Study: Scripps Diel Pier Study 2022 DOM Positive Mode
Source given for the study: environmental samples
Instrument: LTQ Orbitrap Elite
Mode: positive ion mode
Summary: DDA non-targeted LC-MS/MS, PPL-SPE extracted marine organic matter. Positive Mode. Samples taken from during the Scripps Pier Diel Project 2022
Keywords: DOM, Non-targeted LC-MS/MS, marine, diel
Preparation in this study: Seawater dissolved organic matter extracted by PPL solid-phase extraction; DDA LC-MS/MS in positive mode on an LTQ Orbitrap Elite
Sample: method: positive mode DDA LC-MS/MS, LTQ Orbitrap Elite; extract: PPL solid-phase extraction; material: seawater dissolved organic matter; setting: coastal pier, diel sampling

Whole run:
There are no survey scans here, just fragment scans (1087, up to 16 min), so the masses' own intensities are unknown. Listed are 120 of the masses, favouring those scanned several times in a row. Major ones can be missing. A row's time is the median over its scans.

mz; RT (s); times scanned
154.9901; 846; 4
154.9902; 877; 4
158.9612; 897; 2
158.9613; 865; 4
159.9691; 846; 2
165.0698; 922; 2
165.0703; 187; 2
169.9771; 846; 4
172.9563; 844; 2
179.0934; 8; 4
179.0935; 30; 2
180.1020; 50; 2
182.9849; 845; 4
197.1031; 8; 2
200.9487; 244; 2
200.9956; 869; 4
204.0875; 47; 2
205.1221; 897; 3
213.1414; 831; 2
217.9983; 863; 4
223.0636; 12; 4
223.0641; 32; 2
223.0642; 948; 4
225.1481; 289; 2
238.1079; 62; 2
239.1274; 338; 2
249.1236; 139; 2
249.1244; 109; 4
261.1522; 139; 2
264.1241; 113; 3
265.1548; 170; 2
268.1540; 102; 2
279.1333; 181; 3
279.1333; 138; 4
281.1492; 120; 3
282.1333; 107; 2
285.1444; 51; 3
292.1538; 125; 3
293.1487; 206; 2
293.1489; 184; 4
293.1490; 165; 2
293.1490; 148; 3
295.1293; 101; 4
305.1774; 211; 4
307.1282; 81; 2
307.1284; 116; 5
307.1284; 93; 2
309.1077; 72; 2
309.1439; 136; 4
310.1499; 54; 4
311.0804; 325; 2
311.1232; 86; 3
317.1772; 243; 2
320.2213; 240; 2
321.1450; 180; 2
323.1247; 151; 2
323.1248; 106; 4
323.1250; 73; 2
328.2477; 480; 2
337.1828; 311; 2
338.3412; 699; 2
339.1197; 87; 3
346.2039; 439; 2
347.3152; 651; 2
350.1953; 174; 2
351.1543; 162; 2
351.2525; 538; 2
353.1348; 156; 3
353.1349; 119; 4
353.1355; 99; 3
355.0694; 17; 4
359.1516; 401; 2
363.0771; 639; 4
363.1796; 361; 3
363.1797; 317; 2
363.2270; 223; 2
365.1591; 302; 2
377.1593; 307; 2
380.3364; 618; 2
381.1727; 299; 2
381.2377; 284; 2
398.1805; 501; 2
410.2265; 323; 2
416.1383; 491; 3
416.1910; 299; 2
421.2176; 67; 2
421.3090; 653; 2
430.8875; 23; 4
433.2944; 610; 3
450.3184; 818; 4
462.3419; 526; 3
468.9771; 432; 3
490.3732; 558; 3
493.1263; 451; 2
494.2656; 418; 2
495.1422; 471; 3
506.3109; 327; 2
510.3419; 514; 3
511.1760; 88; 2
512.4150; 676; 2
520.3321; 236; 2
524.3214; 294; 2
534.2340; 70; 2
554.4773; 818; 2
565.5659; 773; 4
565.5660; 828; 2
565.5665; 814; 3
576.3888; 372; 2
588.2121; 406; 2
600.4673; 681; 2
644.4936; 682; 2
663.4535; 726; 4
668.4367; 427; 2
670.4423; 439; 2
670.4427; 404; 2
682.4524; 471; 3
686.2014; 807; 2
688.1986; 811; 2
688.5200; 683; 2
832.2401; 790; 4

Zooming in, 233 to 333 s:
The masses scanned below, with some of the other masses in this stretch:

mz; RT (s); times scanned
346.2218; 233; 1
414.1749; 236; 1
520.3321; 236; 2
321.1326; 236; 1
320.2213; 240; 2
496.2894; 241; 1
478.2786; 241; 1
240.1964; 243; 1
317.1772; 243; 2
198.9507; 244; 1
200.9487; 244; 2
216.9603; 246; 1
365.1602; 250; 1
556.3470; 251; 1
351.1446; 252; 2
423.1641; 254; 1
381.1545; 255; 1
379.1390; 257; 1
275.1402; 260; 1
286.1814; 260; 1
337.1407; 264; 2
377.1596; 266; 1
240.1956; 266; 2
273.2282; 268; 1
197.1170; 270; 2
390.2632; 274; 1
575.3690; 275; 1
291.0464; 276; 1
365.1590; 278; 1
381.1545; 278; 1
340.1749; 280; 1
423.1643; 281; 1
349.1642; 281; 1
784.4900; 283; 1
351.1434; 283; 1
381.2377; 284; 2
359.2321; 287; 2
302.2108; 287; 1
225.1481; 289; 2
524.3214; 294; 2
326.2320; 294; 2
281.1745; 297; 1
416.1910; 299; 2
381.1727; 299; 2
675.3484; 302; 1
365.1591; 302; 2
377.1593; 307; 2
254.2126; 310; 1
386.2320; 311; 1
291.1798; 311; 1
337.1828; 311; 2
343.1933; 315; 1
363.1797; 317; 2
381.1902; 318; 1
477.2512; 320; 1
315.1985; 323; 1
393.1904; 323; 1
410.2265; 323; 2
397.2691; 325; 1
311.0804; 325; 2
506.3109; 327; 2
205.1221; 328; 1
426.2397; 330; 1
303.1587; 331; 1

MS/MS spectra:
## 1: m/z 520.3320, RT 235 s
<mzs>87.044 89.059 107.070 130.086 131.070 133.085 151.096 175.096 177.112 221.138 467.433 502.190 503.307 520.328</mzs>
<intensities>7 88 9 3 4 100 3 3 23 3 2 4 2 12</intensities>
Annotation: Neutral formula C22H46O12 ([M+NH4]+); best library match undecaethylene glycol, SMILES OCCOCCOCCOCCOCCOCCOCCOCCOCCOCCOCCO. Class: Organooxygen compounds.
Fragment ions: 87.044 = C4H7O2+; 89.059 = C4H9O2+ from *CCOCCO; 131.070 = C6H11O3+; 133.085 = C6H13O3+ from *CCOCCOCCO; 175.096 = C8H15O4+; 177.112 = C8H17O4+ from *CCOCCOCCOCCO; 221.138 = C10H21O5+ from *CCOCCOCCOCCOCCO; 520.328 = C22H50NO12+ precursor

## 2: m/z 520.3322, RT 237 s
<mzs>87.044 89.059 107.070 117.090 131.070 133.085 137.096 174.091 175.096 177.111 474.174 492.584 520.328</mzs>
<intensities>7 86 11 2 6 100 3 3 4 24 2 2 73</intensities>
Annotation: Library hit: undecaethylene glycol; C22H46O12; [M+NH4]+; OCCOCCOCCOCCOCCOCCOCCOCCOCCOCCOCCO. (Organic oxygen compounds / Organooxygen compounds).
Fragment ions: 87.044 = C4H7O2+; 89.059 = C4H9O2+ from *CCOCCO; 131.070 = C6H11O3+; 133.085 = C6H13O3+ from *CCOCCOCCO; 175.096 = C8H15O4+; 177.111 = C8H17O4+ from *CCOCCOCCOCCO; 520.328 = C22H50NO12+ precursor

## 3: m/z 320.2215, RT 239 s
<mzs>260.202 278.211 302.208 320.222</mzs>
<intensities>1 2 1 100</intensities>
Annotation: Composition C19H30NO3+; not identified further. This scan alone may not settle the call.

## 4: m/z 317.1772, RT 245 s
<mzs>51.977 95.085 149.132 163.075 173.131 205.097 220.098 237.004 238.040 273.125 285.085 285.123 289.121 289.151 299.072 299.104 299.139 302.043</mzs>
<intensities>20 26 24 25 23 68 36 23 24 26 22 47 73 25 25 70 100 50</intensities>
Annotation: Tentative composition C16H29O4S+. This ion alone may not settle the call.

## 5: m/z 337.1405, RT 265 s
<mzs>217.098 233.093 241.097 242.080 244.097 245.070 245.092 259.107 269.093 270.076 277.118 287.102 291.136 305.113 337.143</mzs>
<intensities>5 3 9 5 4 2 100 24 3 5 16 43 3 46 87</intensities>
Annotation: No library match. No confident formula. Neutral losses: CH4O to 305.113, C2H4O2 to 277.118.

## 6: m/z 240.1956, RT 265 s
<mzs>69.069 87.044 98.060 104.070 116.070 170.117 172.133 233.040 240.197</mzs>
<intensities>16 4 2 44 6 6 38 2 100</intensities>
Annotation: Ion C14H26NO2+, likely [M+H]+ of C14H25NO2; structure open.
Fragment ions: 69.069 = C5H9+; 87.044 = C4H7O2+; 98.060 = C5H8NO+; 104.070 = C4H10NO2+; 116.070 = C5H10NO2+; 170.117 = C9H16NO2+; 172.133 = C9H18NO2+; 240.197 = C14H26NO2+ precursor
Chance of each structure for C14H25NO2 [M+H]+: 11% CC(C)=CCN(CC=C(C)C)CCCC(=O)O (in silico); 89% not listed

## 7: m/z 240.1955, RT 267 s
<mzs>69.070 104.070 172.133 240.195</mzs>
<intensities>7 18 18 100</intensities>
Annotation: Ion C14H26NO2+, likely [M+H]+ of C14H25NO2; structure open.
Fragment ions: 69.070 = C5H9+; 104.070 = C4H10NO2+; 172.133 = C9H18NO2+; 240.195 = C14H26NO2+ precursor
Chance of each structure for C14H25NO2 [M+H]+: 11% CC(C)=CCN(CC=C(C)C)CCCC(=O)O (in silico); 89% not listed

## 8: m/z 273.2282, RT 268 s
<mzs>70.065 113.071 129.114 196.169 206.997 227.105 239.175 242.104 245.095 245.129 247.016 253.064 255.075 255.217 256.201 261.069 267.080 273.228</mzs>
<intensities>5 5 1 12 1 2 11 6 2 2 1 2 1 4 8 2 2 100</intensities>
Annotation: Composition C13H29N4O2+; not identified further.
Fragment ions: 70.065 = C4H8N+; 113.071 = C5H9N2O+; 129.114 = C5H13N4+; 196.169 = C12H22NO+; 255.217 = C13H27N4O+; 256.201 = C13H26N3O2+; 273.228 = C13H29N4O2+ precursor
Chance of each structure for C13H28N4O2 [M+H]+: 33% CCCCCCCNC(CCCNC(=N)N)C(=O)O; 11% CCCCCC(C)NC(CCCNC(=N)N)C(=O)O; 56% not listed

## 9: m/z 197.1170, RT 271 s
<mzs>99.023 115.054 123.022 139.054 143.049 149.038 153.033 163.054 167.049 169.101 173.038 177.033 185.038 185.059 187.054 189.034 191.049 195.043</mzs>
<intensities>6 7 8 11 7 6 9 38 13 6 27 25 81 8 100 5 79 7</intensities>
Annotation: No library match. No confident formula.

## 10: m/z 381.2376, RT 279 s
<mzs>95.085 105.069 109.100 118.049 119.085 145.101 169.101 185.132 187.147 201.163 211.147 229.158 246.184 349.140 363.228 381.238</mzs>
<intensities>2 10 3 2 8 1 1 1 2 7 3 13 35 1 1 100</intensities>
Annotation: Formula C20H32N2O5 ([M+H]+), rings plus double bonds: 6. No structure assigned.
Fragment ions: 95.085 = C7H11+; 105.069 = C8H9+; 109.100 = C8H13+; 118.049 = C4H8NO3+; 119.085 = C9H11+; 187.147 = C14H19+; 201.163 = C15H21+; 229.158 = C16H21O+; 246.184 = C16H24NO+; 381.238 = C20H33N2O5+ precursor

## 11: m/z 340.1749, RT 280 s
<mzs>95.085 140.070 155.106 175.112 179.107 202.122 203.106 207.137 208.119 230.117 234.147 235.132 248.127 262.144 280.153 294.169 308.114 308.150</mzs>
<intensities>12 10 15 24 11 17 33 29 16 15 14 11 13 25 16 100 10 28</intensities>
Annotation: Ion C17H26NO6+, likely [M+H]+ of C17H25NO6; structure open. Class: Carboxylic acids and derivatives.
Fragment ions: 95.085 = C7H11+; 140.070 = C7H10NO2+; 155.106 = C9H15O2+; 175.112 = C12H15O+; 179.107 = C11H15O2+; 202.122 = C13H16NO+; 203.106 = C13H15O2+; 207.137 = C13H19O2+; 230.117 = C14H16NO2+; 234.147 = C14H20NO2+; 235.132 = C14H19O3+; 248.127 = C14H18NO3+; 262.144 = C15H20NO3+; 280.153 = C15H22NO4+; 294.169 = C16H24NO4+

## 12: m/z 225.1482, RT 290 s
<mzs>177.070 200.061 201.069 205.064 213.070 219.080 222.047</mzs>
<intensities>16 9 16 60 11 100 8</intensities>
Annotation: Tentative composition C13H21O3+. The call may need more than this one scan.

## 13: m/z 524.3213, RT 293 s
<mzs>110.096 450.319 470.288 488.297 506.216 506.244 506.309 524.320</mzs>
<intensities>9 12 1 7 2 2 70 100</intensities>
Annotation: Tentative composition C28H46NO8+. Class: Steroids and steroid derivatives.
Fragment ions: 110.096 = C7H12N+; 450.319 = C26H44NO5+; 488.297 = C28H42NO6+; 506.309 = C28H44NO7+; 524.320 = C28H46NO8+ precursor

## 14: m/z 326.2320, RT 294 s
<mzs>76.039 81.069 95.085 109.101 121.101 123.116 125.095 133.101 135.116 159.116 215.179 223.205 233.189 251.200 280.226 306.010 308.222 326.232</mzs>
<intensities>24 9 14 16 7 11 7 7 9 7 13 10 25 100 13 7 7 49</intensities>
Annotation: Composition C18H32NO4+; not identified further. Class: Carboxylic acids and derivatives.
Fragment ions: 76.039 = C2H6NO2+; 81.069 = C6H9+; 95.085 = C7H11+; 109.101 = C8H13+; 121.101 = C9H13+; 123.116 = C9H15+; 125.095 = C8H13O+; 133.101 = C10H13+; 135.116 = C10H15+; 159.116 = C12H15+; 215.179 = C16H23+; 223.205 = C15H27O+; 233.189 = C16H25O+; 251.200 = C16H27O2+; 280.226 = C17H30NO2+; 308.222 = C18H30NO3+; 326.232 = C18H32NO4+ precursor

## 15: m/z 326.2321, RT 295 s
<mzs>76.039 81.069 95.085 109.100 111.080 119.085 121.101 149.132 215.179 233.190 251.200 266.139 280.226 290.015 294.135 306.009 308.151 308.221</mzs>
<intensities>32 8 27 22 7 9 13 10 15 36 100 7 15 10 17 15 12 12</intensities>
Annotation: A weak lead: FA 16:2;O amide of glycine, C18H31NO4, [M+H]+.
Fragment ions: 76.039 = C2H6NO2+; 81.069 = C6H9+; 95.085 = C7H11+; 109.100 = C8H13+; 111.080 = C7H11O+; 119.085 = C9H11+; 121.101 = C9H13+; 149.132 = C11H17+; 215.179 = C16H23+; 233.190 = C16H25O+; 251.200 = C16H27O2+; 280.226 = C17H30NO2+; 308.221 = C18H30NO3+

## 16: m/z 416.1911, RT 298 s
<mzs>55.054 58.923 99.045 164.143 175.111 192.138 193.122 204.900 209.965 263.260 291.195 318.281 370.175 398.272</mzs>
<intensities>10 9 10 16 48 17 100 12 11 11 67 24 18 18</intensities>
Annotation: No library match. Tentative formulas, best first: C19H30NO9+ 0.57. If right, neutral C19H26O9, [M+NH4]+. Under C19H30NO9+: peaks explained: 291.195 C18H27O3+, 193.122 C12H17O2+, 175.111 C12H15O+, 164.143 C11H18N+, 99.045 C5H7O2+, 55.054 C4H7+.

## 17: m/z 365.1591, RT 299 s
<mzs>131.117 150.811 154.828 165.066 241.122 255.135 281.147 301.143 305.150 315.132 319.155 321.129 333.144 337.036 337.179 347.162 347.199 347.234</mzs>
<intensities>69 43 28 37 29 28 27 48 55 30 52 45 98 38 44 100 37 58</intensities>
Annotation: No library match. No confident formula. Neutral losses: CH2O2 + H2O to 301.143. By mass alone: 131.117 C6H15N2O+.

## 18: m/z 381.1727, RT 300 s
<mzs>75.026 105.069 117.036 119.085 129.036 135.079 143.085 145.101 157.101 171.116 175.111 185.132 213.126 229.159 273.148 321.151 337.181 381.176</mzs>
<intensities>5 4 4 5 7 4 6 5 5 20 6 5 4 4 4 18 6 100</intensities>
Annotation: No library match. Tentative formulas, best first: C20H29O5S+ 0.51. Under C20H29O5S+: peaks explained: 337.181 C19H29O3S+, 321.151 C18H25O3S+, 213.126 C15H17O+, 185.132 C14H17+, 175.111 C12H15O+, 171.116 C13H15+, 157.101 C12H13+, 145.101 C11H13+, 143.085 C11H11+, 135.079 C9H11O+, 129.036 C6H9OS+, 119.085 C9H11+, 117.036 C5H9OS+, 105.069 C8H9+, 75.026 C3H7S+. Neutral losses: CO2 to 337.181, C2H4O2 to 321.151.

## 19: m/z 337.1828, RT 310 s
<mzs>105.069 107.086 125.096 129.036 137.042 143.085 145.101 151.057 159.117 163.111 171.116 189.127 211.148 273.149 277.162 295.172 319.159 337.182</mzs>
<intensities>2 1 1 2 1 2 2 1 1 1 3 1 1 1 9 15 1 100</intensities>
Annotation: Tentative composition C19H29O3S+.
Fragment ions: 105.069 = C8H9+; 107.086 = C8H11+; 125.096 = C8H13O+; 129.036 = C6H9OS+; 137.042 = C8H9S+; 143.085 = C11H11+; 145.101 = C11H13+; 151.057 = C9H11S+; 163.111 = C11H15O+; 171.116 = C13H15+; 189.127 = C13H17O+; 211.148 = C16H19+; 277.162 = C17H25OS+; 295.172 = C17H27O2S+; 337.182 = C19H29O3S+ precursor

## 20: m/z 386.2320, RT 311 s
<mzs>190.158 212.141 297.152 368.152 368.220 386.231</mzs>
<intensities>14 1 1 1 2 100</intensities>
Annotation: Tentative composition C23H32NO4+.
Fragment ions: 190.158 = C13H20N+; 368.220 = C23H30NO3+; 386.231 = C23H32NO4+ precursor

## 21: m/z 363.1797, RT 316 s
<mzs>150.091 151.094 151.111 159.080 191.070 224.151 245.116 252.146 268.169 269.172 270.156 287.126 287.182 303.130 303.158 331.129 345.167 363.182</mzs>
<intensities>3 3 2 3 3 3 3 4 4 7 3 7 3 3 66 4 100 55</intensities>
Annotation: Ion C20H27O6+, likely [M+H]+ of C20H26O6; structure open.
Fragment ions: 287.126 = C17H19O4+; 303.158 = C18H23O4+; 345.167 = C20H25O5+; 363.182 = C20H27O6+ precursor

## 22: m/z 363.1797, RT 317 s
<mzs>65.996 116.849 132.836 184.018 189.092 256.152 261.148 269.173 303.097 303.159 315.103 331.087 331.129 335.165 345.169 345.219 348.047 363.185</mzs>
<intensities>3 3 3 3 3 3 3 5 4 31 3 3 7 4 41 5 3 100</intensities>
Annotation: Ion C20H27O6+, likely [M+H]+ of C20H26O6; structure open.
Fragment ions: 261.148 = C16H21O3+; 303.159 = C18H23O4+; 345.169 = C20H25O5+

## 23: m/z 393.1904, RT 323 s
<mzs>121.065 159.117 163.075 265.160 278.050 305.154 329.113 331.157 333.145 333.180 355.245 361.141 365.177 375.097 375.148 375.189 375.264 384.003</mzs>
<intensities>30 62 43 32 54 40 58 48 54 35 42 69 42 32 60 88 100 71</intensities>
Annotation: Tentative composition C21H29O7+.

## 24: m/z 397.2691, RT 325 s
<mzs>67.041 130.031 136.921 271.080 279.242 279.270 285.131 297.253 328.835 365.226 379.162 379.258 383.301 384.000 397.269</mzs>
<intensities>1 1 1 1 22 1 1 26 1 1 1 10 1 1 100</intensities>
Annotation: Tentative composition C21H37N2O5+.
Fragment ions: 279.242 = C17H31N2O+; 297.253 = C17H33N2O2+; 379.258 = C21H35N2O4+; 397.269 = C21H37N2O5+ precursor

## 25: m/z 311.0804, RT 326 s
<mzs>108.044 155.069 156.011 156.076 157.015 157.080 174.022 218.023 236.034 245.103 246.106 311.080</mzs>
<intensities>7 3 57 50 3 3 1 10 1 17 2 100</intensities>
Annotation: Putatively Sulfadimethoxine (C12H14N4O4S, [M+H]+): COc1cc(NS(=O)(=O)c2ccc(N)cc2)nc(OC)n1. Belongs to Benzene and substituted derivatives.
Fragment ions: 108.044 = C6H6NO+; 155.069 = C8H11O3+; 156.011 = C6H6NO2S+ from *S(=O)(=O)c1ccc(N)cc1; 156.076 = C6H10N3O2+ from *Nc1cc(OC)nc(OC)n1; 218.023 = C6H8N3O4S+ from *S(=O)(=O)Nc1cc(OC)nc(OC)n1; 245.103 = C12H13N4O2+; 311.080 = C12H15N4O4S+ precursor

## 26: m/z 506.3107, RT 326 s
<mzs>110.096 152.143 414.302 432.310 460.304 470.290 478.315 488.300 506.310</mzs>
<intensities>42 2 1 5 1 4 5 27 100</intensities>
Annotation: Tentative composition C28H44NO7+.
Fragment ions: 110.096 = C7H12N+; 152.143 = C10H18N+; 478.315 = C27H44NO6+; 488.300 = C28H42NO6+; 506.310 = C28H44NO7+ precursor

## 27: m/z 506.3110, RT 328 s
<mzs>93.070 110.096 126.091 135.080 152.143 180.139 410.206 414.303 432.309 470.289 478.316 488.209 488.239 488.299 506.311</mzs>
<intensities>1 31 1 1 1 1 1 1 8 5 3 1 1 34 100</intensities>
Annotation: Tentative composition C28H44NO7+.
Fragment ions: 110.096 = C7H12N+; 152.143 = C10H18N+; 432.309 = C26H42NO4+; 470.289 = C28H40NO5+; 488.299 = C28H42NO6+; 506.311 = C28H44NO7+ precursor

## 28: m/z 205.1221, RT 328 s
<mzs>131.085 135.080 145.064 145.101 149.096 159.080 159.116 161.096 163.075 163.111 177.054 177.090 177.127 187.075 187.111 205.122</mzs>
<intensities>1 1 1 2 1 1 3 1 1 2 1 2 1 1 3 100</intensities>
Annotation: Composition C13H17O2+; not identified further.
Fragment ions: 131.085 = C10H11+; 135.080 = C9H11O+; 145.064 = C10H9O+; 145.101 = C11H13+; 149.096 = C10H13O+; 159.080 = C11H11O+; 159.116 = C12H15+; 161.096 = C11H13O+; 163.075 = C10H11O2+; 163.111 = C11H15O+; 177.090 = C11H13O2+; 177.127 = C12H17O+; 187.111 = C13H15O+; 205.122 = C13H17O2+ precursor

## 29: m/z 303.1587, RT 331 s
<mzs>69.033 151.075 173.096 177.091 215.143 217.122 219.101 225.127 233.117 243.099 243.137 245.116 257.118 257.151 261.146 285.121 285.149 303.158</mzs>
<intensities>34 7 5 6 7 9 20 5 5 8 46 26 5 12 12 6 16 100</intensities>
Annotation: Composition C18H23O4+; not identified further.
Fragment ions: 69.033 = C4H5O+; 151.075 = C9H11O2+; 173.096 = C12H13O+; 177.091 = C11H13O2+; 215.143 = C15H19O+; 217.122 = C14H17O2+; 219.101 = C13H15O3+; 225.127 = C16H17O+; 243.137 = C16H19O2+; 245.116 = C15H17O3+; 261.146 = C16H21O3+; 303.158 = C18H23O4+ precursor

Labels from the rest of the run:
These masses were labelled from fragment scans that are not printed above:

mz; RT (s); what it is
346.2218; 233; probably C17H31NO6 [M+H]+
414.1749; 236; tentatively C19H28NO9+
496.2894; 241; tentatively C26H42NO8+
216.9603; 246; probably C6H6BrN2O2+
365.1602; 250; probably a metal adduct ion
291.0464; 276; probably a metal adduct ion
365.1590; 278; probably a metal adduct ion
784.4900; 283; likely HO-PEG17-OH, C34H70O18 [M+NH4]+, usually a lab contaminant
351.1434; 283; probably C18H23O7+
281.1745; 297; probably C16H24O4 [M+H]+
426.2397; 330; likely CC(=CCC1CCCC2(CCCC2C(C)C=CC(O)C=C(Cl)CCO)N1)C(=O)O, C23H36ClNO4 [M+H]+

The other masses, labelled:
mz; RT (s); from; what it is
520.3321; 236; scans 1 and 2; putatively undecaethylene glycol, C22H46O12 [M+NH4]+, usually a lab contaminant
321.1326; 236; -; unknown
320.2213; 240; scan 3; probably C19H30NO3+
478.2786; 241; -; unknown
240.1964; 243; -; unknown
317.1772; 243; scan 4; tentatively C16H29O4S+
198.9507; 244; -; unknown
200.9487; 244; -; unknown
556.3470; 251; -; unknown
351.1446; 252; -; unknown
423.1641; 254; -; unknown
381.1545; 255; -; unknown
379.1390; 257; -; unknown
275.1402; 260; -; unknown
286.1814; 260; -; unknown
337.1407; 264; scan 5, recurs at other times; unknown (perhaps background, or a peak's tail)
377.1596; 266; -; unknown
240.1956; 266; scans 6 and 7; probably C14H25NO2 [M+H]+
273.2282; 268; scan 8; C13H29N4O2+
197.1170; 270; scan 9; unknown
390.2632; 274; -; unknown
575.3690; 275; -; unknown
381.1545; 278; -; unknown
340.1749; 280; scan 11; probably C17H25NO6 [M+H]+
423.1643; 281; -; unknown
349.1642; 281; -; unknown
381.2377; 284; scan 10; probably C20H32N2O5 [M+H]+
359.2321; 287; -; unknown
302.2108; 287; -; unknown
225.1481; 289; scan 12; tentatively C13H21O3+
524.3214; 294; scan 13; tentatively C28H46NO8+
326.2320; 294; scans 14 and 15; tentatively FA 16:2;O amide of glycine, C18H31NO4 [M+H]+
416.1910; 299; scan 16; unknown
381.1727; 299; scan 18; unknown
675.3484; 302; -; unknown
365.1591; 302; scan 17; unknown
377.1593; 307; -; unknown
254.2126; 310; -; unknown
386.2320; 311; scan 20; tentatively C23H32NO4+
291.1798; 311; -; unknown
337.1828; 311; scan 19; tentatively C19H29O3S+
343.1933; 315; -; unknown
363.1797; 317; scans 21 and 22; probably C20H26O6 [M+H]+
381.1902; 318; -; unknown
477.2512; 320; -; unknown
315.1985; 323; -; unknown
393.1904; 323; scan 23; tentatively C21H29O7+
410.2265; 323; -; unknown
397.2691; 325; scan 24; tentatively C21H37N2O5+
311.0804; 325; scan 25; putatively Sulfadimethoxine, C12H14N4O4S [M+H]+, often an added standard
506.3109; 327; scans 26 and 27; tentatively C28H44NO7+
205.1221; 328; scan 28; C13H17O2+
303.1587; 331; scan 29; C18H23O4+